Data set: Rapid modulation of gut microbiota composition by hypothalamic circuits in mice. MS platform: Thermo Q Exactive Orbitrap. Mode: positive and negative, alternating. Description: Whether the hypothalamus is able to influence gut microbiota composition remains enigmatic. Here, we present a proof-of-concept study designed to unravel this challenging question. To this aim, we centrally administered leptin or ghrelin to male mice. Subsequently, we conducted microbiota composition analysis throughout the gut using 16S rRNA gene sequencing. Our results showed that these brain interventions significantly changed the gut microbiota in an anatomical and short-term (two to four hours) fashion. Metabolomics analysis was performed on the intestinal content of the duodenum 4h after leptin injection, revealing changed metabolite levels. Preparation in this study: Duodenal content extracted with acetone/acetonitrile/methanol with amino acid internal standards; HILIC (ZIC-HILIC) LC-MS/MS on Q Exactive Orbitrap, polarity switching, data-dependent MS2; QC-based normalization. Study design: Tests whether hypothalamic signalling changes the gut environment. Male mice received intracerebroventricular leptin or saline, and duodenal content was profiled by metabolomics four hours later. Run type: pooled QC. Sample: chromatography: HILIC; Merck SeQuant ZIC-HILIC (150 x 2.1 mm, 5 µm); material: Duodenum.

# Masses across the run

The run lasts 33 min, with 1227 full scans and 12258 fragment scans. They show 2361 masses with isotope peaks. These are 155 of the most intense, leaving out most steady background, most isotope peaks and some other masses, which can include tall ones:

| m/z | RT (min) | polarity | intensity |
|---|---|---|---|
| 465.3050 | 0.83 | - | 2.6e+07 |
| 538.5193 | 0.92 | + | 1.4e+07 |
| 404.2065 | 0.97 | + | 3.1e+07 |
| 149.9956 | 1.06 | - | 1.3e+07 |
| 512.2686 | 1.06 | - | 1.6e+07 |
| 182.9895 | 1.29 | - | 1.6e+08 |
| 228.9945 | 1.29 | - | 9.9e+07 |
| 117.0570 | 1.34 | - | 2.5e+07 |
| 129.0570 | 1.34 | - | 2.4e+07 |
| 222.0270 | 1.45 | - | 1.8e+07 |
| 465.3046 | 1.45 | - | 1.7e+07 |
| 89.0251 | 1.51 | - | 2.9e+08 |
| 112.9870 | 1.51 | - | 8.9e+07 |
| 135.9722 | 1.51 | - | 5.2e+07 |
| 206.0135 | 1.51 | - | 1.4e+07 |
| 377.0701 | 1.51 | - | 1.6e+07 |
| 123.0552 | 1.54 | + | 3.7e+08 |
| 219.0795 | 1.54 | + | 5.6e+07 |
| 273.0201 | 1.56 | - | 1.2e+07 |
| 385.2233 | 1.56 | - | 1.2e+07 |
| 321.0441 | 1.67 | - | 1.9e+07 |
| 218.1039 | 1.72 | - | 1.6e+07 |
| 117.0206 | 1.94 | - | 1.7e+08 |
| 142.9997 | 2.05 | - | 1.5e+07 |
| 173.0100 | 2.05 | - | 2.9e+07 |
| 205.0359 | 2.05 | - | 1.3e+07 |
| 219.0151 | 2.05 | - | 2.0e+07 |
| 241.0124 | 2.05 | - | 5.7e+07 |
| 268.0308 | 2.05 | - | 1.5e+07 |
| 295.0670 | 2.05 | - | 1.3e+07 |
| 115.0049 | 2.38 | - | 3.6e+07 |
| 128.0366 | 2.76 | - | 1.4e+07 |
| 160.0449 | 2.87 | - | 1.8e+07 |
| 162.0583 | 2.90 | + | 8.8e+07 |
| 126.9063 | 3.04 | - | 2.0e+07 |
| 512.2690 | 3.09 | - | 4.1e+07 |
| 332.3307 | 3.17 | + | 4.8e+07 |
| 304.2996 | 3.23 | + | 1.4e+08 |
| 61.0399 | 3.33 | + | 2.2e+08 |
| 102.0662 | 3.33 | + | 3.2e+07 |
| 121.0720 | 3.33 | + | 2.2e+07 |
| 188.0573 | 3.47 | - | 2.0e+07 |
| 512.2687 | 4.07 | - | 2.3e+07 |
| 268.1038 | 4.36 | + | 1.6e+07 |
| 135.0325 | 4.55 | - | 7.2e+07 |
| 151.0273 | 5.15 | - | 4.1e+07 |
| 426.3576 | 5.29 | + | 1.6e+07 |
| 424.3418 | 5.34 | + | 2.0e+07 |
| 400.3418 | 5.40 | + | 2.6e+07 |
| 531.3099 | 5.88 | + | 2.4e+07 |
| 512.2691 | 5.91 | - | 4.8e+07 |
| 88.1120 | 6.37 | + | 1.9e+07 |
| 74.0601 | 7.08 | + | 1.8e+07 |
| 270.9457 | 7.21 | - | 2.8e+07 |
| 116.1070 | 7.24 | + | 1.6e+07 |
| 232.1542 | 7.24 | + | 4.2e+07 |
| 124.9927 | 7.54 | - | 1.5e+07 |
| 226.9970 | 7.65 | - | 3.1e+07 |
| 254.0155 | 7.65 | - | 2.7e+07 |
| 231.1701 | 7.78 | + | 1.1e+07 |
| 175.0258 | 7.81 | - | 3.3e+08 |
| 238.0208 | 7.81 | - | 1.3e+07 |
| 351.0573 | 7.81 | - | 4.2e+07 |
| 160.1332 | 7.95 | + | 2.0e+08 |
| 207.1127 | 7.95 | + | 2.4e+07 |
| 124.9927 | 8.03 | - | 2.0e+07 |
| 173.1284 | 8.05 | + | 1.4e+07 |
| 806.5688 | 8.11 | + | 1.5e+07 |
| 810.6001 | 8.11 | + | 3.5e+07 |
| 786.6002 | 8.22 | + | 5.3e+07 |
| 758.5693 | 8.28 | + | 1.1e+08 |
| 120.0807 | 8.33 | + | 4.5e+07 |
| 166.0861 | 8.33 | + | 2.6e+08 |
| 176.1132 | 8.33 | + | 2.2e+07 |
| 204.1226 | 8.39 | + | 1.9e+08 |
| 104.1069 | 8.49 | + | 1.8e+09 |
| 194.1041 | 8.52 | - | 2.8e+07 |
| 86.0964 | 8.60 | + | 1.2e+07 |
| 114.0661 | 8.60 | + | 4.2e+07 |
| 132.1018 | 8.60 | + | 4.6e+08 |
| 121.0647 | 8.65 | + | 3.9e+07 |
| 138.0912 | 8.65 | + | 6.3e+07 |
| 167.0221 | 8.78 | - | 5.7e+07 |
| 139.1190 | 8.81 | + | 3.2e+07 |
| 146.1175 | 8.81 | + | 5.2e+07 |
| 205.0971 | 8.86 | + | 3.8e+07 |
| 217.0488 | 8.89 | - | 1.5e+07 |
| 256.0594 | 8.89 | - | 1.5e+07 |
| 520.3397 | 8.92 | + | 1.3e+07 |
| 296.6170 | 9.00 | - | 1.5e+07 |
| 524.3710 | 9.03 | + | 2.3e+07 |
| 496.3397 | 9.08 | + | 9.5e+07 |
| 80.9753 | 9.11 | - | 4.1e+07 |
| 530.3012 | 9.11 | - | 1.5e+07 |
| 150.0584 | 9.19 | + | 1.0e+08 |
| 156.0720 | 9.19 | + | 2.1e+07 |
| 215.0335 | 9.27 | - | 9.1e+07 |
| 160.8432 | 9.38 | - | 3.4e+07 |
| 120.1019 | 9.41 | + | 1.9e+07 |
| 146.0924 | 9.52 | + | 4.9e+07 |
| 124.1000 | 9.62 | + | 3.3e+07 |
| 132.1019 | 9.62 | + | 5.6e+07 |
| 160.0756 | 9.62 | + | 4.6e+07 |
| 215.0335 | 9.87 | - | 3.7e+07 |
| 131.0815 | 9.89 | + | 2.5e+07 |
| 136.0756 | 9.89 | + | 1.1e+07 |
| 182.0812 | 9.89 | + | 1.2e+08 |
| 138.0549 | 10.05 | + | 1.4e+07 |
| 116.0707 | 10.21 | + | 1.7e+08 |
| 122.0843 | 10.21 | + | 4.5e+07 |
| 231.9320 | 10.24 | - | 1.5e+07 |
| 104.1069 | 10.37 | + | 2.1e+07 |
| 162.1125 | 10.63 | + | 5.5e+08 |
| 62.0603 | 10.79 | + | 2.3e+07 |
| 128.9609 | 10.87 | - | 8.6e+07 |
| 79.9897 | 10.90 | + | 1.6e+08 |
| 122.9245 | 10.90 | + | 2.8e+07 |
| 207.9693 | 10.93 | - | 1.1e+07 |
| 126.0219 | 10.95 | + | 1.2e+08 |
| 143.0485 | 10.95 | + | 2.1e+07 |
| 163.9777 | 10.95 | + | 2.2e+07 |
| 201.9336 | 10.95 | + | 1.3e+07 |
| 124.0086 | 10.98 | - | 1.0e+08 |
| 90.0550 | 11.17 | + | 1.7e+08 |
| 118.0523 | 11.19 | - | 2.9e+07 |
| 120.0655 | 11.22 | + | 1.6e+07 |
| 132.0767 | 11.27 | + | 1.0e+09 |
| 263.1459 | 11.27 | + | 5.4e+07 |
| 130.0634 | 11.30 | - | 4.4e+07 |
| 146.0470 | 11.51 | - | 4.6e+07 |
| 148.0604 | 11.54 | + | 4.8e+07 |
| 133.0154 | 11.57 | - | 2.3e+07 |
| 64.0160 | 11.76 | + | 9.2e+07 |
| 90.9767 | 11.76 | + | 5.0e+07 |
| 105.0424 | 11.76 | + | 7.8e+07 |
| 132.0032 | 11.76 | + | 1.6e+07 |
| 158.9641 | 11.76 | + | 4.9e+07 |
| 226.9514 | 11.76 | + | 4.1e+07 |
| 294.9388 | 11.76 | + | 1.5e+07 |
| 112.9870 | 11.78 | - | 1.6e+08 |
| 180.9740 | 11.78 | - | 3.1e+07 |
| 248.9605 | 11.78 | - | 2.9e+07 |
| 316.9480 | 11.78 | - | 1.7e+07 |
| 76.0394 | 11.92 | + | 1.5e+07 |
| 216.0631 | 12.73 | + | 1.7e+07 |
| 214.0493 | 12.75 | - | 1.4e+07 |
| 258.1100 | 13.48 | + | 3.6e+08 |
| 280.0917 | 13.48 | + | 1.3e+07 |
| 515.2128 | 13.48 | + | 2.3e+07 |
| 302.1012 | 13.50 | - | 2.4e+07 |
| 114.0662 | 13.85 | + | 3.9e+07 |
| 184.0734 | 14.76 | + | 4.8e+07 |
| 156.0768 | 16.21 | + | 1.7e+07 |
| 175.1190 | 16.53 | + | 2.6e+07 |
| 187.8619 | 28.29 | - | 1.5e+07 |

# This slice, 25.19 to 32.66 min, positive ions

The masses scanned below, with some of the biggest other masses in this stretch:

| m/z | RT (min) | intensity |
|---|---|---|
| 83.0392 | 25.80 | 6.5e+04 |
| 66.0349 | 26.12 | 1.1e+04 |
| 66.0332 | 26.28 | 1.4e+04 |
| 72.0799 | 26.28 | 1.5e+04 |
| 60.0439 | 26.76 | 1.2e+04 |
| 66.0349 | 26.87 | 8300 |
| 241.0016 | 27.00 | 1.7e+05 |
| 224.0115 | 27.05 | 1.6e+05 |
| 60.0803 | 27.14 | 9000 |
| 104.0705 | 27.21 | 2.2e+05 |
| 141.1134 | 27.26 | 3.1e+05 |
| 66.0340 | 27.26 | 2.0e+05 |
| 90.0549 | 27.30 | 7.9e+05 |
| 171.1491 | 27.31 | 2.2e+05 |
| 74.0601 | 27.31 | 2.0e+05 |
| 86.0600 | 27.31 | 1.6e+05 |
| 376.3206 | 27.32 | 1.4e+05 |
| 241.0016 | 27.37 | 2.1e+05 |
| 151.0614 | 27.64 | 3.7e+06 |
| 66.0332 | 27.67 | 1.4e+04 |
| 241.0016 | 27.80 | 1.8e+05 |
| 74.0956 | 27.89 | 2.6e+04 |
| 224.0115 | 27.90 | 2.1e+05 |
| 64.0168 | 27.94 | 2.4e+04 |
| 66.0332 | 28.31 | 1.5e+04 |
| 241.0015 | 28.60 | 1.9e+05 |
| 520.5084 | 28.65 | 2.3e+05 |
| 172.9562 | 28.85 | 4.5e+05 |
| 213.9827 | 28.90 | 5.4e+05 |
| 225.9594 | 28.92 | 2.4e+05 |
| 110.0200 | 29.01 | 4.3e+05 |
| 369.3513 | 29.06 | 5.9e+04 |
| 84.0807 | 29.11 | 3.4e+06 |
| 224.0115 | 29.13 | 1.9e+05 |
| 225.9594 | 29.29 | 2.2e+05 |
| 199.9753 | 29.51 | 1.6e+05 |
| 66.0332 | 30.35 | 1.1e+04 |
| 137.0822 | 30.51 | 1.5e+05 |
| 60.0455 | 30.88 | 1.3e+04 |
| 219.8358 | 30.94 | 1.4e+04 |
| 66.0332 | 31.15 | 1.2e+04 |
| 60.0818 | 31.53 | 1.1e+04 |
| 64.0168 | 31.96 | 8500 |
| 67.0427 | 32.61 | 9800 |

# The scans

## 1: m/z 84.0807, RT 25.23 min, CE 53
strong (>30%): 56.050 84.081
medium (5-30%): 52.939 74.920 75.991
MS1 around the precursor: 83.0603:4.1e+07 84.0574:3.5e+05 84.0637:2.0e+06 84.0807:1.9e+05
The ion is C5H10N+. Possibly formed in the source. The spectrum may be mixed.

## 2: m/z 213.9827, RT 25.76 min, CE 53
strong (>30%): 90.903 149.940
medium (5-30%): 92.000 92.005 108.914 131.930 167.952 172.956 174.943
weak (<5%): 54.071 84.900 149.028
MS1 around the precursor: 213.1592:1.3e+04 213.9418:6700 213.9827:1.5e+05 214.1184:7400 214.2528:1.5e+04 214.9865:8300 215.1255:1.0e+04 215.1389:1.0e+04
Reads as inorganic or metal-containing ion.

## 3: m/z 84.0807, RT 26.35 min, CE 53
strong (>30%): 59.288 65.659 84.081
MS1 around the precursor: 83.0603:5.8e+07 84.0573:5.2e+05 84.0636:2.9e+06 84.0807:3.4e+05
The ion is C5H10N+. A better scan would help confirm this. The spectrum may be mixed.

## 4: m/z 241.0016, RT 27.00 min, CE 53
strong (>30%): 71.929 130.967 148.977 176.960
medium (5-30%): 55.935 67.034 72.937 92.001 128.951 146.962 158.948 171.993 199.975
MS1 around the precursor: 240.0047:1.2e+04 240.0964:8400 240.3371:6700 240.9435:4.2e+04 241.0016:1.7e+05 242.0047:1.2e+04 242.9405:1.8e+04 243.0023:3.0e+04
Reads as inorganic or metal-containing ion.

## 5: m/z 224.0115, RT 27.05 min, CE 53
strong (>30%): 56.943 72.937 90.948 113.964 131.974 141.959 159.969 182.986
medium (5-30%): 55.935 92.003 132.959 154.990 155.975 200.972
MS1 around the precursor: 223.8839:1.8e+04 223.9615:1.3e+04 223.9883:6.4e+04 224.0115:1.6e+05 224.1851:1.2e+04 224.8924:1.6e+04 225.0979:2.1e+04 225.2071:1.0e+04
Reads as inorganic or metal-containing ion.

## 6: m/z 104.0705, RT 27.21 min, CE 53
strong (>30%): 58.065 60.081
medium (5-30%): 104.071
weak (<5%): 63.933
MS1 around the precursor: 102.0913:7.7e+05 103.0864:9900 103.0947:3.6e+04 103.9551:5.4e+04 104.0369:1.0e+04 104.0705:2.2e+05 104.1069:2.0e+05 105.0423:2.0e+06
C4H10NO2+; most likely C4H9NO2 as [M+H]+. No structure assigned. Class: Carboxylic acids and derivatives. The spectrum may be mixed.
Fragment ions: 58.065 C3H8N+; 60.081 C3H10N+; 104.071 C4H10NO2+ (precursor)
Structure candidates for C4H9NO2 [M+H]+, most likely first: Dimethylglycine, CN(C)CC(=O)O: 0.17; N-Ethylglycine, CCNCC(=O)O: 0.04; something else: 0.79

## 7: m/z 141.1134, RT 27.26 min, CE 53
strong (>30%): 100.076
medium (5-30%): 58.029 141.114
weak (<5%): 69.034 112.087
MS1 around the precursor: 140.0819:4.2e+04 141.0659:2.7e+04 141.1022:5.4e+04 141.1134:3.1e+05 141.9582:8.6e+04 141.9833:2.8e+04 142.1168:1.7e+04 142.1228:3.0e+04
Tentative composition C6H13N4+.

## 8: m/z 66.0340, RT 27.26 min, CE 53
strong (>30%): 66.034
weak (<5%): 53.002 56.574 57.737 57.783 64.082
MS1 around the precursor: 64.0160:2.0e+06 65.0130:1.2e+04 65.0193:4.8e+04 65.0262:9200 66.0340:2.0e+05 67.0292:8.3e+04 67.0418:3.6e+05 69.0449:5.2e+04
Tentative composition C4H4N+. Another ion of the same compound would help confirm this.

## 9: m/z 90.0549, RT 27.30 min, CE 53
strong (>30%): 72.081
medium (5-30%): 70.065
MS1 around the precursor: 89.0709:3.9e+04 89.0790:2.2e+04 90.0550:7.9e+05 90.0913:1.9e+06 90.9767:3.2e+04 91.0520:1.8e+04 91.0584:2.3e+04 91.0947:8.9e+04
The ion is C3H8NO2+. Much of the strong signal is not assigned to this ion. The spectrum may be mixed.

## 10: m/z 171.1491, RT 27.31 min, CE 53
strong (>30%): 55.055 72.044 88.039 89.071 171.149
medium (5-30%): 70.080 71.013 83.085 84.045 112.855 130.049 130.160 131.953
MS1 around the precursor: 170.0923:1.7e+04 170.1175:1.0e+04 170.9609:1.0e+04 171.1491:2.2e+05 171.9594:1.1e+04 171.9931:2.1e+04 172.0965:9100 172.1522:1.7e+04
[M+H]+ of C9H18N2O; best candidate, uncertain: 3-Cyclohexyl-1,1-dimethylurea, CN(C)C(=O)NC1CCCCC1.
Fragment ions: 55.055 C4H7+; 72.044 C3H6NO+; 83.085 C6H11+; 84.045 C4H6NO+; 89.071 C3H9N2O+; 171.149 C9H19N2O+ (precursor)
Structure candidates for C9H18N2O [M+H]+, most likely first: 3-Cyclohexyl-1,1-dimethylurea, CN(C)C(=O)NC1CCCCC1: 0.58; N,N,4,4,6-pentamethyl-5,6-dihydro-1,3-oxazin-2-amine, CC1CC(C)(C)N=C(N(C)C)O1: 0.10; something else: 0.32

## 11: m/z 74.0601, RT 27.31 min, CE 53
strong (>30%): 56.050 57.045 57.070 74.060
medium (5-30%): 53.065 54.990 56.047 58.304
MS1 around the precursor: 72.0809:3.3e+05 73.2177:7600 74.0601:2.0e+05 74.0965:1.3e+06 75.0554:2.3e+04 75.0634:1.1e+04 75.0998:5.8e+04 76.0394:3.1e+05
C3H8NO+; most likely C3H7NO as [M+H]+. No structure assigned. The spectrum may be mixed.

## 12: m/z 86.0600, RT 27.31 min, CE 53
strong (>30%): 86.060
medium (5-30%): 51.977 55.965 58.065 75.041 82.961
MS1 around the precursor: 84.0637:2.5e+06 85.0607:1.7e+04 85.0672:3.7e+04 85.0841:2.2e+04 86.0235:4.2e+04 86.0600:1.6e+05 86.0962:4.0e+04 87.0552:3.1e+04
Tentative composition C4H8NO+.
Fragment ions: 58.065 C3H8N+; 86.060 C4H8NO+ (precursor)
Structure candidates for C4H7NO [M+H]+, most likely first: 1,3-dimethylaziridin-2-one, CC1C(=O)N1C: 0.25; 3-ethylaziridin-2-one, CCC1NC1=O: 0.03; something else: 0.72

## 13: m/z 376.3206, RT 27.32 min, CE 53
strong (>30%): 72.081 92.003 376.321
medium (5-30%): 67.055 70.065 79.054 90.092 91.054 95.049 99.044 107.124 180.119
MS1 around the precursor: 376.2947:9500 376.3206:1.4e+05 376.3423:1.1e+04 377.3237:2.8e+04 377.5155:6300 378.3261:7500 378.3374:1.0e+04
Tentative composition C24H42NO2+.
Fragment ions: 67.055 C5H7+; 70.065 C4H8N+; 72.081 C4H10N+; 79.054 C6H7+; 90.092 C4H12NO+; 91.054 C7H7+; 95.049 C6H7O+; 99.044 C5H7O2+; 376.321 C24H42NO2+ (precursor)
Structure candidates for C24H41NO2 [M+H]+, most likely first: CCCCCC=CCC=CCC=CCC=CCCCC(=O)OCCN(C)C: 0.13; N-(4-hydroxybutyl)icosa-5,8,11,14-tetraenamide, CCCCCC=CCC=CCC=CCC=CCCCC(=O)NCCCCO: 0.11; CCCCCCC#CC1CCCC1CC=CCCCC(=O)OCCN(C)C: 0.05; something else: 0.71

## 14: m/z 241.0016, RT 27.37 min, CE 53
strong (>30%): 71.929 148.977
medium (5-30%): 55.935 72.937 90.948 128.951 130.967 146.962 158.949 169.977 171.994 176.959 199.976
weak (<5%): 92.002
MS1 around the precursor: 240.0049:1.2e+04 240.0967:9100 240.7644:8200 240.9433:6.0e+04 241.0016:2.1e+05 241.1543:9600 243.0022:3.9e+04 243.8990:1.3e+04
Reads as inorganic or metal-containing ion.

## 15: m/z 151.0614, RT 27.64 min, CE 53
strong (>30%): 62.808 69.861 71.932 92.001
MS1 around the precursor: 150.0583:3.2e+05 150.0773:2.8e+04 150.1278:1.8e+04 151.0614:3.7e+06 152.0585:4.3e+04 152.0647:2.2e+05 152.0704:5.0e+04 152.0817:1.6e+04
Tentative composition C6H7N4O+. A better scan would help confirm this. Much of the strong signal is not assigned to this ion.

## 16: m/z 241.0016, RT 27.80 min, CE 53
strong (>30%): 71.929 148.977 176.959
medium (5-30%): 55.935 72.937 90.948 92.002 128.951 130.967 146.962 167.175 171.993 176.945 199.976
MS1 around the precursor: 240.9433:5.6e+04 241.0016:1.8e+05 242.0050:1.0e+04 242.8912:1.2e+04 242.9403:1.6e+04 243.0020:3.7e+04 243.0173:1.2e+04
Reads as inorganic or metal-containing ion.

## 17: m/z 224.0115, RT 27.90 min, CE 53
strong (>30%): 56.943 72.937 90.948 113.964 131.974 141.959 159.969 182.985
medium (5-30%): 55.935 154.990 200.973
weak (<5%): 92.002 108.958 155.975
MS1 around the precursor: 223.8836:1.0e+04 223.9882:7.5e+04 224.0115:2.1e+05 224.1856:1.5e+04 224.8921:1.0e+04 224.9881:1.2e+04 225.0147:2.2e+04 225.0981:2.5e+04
Reads as inorganic or metal-containing ion.

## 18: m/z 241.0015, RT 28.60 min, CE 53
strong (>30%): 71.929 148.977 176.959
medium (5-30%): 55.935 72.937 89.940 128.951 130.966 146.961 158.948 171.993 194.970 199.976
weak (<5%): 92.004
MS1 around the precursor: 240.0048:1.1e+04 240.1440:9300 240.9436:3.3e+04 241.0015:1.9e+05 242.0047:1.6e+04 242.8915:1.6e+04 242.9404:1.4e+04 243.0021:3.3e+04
Reads as inorganic or metal-containing ion.

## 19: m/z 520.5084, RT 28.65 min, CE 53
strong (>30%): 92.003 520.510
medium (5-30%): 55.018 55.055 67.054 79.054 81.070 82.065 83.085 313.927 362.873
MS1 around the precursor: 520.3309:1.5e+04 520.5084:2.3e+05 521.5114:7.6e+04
The ion is C34H66NO2+. Class: Sphingolipids. A better scan would help confirm this.
Fragment ions: 55.018 C3H3O+; 55.055 C4H7+; 67.054 C5H7+; 79.054 C6H7+; 81.070 C6H9+; 82.065 C5H8N+; 83.085 C6H11+; 520.510 C34H66NO2+ (precursor)

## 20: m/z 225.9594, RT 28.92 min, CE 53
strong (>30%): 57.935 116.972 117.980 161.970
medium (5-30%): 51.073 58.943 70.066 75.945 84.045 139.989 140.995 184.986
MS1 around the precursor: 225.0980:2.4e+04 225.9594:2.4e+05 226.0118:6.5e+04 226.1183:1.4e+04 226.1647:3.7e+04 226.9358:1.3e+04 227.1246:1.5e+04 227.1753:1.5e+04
Reads as inorganic or metal-containing ion.

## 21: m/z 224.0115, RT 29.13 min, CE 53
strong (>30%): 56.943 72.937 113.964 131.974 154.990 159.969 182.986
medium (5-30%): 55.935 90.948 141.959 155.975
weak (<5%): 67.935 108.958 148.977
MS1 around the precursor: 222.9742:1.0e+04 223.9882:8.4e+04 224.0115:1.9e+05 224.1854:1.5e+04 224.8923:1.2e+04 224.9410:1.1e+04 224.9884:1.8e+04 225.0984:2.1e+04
Reads as inorganic or metal-containing ion.

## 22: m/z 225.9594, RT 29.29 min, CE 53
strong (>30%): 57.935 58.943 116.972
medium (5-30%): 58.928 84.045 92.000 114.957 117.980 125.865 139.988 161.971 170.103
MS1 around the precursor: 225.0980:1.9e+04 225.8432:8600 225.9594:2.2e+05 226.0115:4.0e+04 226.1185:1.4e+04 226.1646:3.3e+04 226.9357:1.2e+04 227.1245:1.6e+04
Reads as inorganic or metal-containing ion.

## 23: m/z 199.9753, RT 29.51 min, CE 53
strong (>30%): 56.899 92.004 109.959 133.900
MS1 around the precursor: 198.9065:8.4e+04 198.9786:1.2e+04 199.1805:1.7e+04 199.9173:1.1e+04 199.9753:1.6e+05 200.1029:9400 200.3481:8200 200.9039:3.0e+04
Reads as inorganic or metal-containing ion.

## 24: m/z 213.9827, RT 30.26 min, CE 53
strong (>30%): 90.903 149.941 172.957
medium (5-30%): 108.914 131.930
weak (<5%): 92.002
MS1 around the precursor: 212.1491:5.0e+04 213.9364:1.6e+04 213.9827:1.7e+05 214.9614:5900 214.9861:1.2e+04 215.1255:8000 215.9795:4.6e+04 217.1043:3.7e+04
Reads as inorganic or metal-containing ion.

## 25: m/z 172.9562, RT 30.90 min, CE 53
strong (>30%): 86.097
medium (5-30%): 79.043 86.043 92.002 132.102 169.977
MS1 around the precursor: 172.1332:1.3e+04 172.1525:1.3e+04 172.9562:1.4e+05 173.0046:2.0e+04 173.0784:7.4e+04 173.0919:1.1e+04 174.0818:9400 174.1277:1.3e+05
No confident match or formula.

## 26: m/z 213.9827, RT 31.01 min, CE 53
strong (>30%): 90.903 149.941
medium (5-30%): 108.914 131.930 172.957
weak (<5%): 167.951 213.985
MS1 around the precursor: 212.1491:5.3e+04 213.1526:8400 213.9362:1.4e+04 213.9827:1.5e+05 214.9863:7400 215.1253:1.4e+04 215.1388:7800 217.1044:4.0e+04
Reads as inorganic or metal-containing ion.

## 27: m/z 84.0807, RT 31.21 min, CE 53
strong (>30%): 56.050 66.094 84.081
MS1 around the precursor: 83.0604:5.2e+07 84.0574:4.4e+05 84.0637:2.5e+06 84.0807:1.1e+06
The ion is C5H10N+. Possibly formed in the source.
Fragment ions: 56.050 C3H6N+; 84.081 C5H10N+ (precursor)

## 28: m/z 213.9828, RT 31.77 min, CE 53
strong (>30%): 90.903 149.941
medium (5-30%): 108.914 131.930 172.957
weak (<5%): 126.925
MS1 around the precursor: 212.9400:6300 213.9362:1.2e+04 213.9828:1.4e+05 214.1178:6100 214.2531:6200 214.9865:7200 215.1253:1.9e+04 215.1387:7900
Reads as inorganic or metal-containing ion.

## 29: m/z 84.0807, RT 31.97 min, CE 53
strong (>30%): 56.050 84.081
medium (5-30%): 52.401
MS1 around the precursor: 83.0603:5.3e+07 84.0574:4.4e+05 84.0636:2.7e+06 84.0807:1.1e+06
The ion is C5H10N+. A better scan would help confirm this. The spectrum may be mixed.
Fragment ions: 56.050 C3H6N+; 84.081 C5H10N+ (precursor)
Structure candidates for C5H9N [M+H]+, most likely first: Pentanenitrile, CCCCC#N: 0.11; 2-Methylbutyronitrile, CCC(C)C#N: 0.05; something else: 0.84

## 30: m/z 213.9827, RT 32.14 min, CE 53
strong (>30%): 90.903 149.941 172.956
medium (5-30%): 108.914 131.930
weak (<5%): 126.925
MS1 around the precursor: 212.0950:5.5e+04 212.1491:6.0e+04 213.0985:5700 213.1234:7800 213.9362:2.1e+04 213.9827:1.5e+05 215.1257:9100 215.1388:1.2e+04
Reads as inorganic or metal-containing ion.

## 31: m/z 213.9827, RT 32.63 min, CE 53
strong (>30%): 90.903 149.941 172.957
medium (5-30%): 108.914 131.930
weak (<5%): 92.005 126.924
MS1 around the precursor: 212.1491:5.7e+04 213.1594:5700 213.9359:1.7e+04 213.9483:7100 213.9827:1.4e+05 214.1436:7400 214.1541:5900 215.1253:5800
Reads as inorganic or metal-containing ion.

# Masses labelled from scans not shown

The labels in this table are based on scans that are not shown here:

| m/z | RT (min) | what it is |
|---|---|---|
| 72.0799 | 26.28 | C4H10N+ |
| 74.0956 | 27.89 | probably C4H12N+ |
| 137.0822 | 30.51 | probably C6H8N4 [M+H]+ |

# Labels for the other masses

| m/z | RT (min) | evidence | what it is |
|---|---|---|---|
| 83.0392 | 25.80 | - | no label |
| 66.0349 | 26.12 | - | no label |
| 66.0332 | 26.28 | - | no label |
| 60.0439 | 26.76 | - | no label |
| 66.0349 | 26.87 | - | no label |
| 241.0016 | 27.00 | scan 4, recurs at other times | probably an inorganic or metal-containing ion (perhaps background, or a peak's tail) |
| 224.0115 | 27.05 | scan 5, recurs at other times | probably an inorganic or metal-containing ion (perhaps background, or a peak's tail) |
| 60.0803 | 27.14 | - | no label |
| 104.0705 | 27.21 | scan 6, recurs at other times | probably C4H9NO2 [M+H]+ (the spectrum may be mixed) (perhaps background, or a peak's tail) |
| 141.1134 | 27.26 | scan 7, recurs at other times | tentatively C6H13N4+ (perhaps background, or a peak's tail) |
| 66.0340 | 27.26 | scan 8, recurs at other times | tentatively C4H4N+ (perhaps background, or a peak's tail) |
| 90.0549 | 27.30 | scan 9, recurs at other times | probably C3H8NO2+ (the spectrum may be mixed) (perhaps background, or a peak's tail) |
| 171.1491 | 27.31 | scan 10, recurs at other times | tentatively 3-Cyclohexyl-1,1-dimethylurea, C9H18N2O [M+H]+ (perhaps background, or a peak's tail) |
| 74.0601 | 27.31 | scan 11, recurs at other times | probably C3H7NO [M+H]+ (the spectrum may be mixed) (perhaps background, or a peak's tail) |
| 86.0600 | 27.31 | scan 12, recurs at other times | tentatively C4H8NO+ (perhaps background, or a peak's tail) |
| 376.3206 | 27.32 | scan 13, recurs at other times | tentatively C24H42NO2+ (perhaps background, or a peak's tail) |
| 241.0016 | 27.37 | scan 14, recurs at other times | probably an inorganic or metal-containing ion (perhaps background, or a peak's tail) |
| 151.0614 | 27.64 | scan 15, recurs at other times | tentatively C6H7N4O+ (the spectrum may be mixed) (perhaps background, or a peak's tail) |
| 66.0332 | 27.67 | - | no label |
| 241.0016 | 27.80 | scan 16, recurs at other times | probably an inorganic or metal-containing ion (perhaps background, or a peak's tail) |
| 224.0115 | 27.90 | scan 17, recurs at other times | probably an inorganic or metal-containing ion (perhaps background, or a peak's tail) |
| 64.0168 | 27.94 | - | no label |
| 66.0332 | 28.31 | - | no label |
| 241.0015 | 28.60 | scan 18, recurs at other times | probably an inorganic or metal-containing ion (perhaps background, or a peak's tail) |
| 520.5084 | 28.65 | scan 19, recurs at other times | probably C34H66NO2+ (perhaps background, or a peak's tail) |
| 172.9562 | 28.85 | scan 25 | no label |
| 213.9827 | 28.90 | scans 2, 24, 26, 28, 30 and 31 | probably an inorganic or metal-containing ion |
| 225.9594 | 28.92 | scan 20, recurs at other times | probably an inorganic or metal-containing ion (perhaps background, or a peak's tail) |
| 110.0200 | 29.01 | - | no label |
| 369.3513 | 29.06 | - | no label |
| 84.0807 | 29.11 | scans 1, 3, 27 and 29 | probably C5H10N+ (the spectrum may be mixed) |
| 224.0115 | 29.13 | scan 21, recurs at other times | probably an inorganic or metal-containing ion (perhaps background, or a peak's tail) |
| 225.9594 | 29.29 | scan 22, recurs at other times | probably an inorganic or metal-containing ion (perhaps background, or a peak's tail) |
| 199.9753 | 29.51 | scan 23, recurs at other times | probably an inorganic or metal-containing ion (perhaps background, or a peak's tail) |
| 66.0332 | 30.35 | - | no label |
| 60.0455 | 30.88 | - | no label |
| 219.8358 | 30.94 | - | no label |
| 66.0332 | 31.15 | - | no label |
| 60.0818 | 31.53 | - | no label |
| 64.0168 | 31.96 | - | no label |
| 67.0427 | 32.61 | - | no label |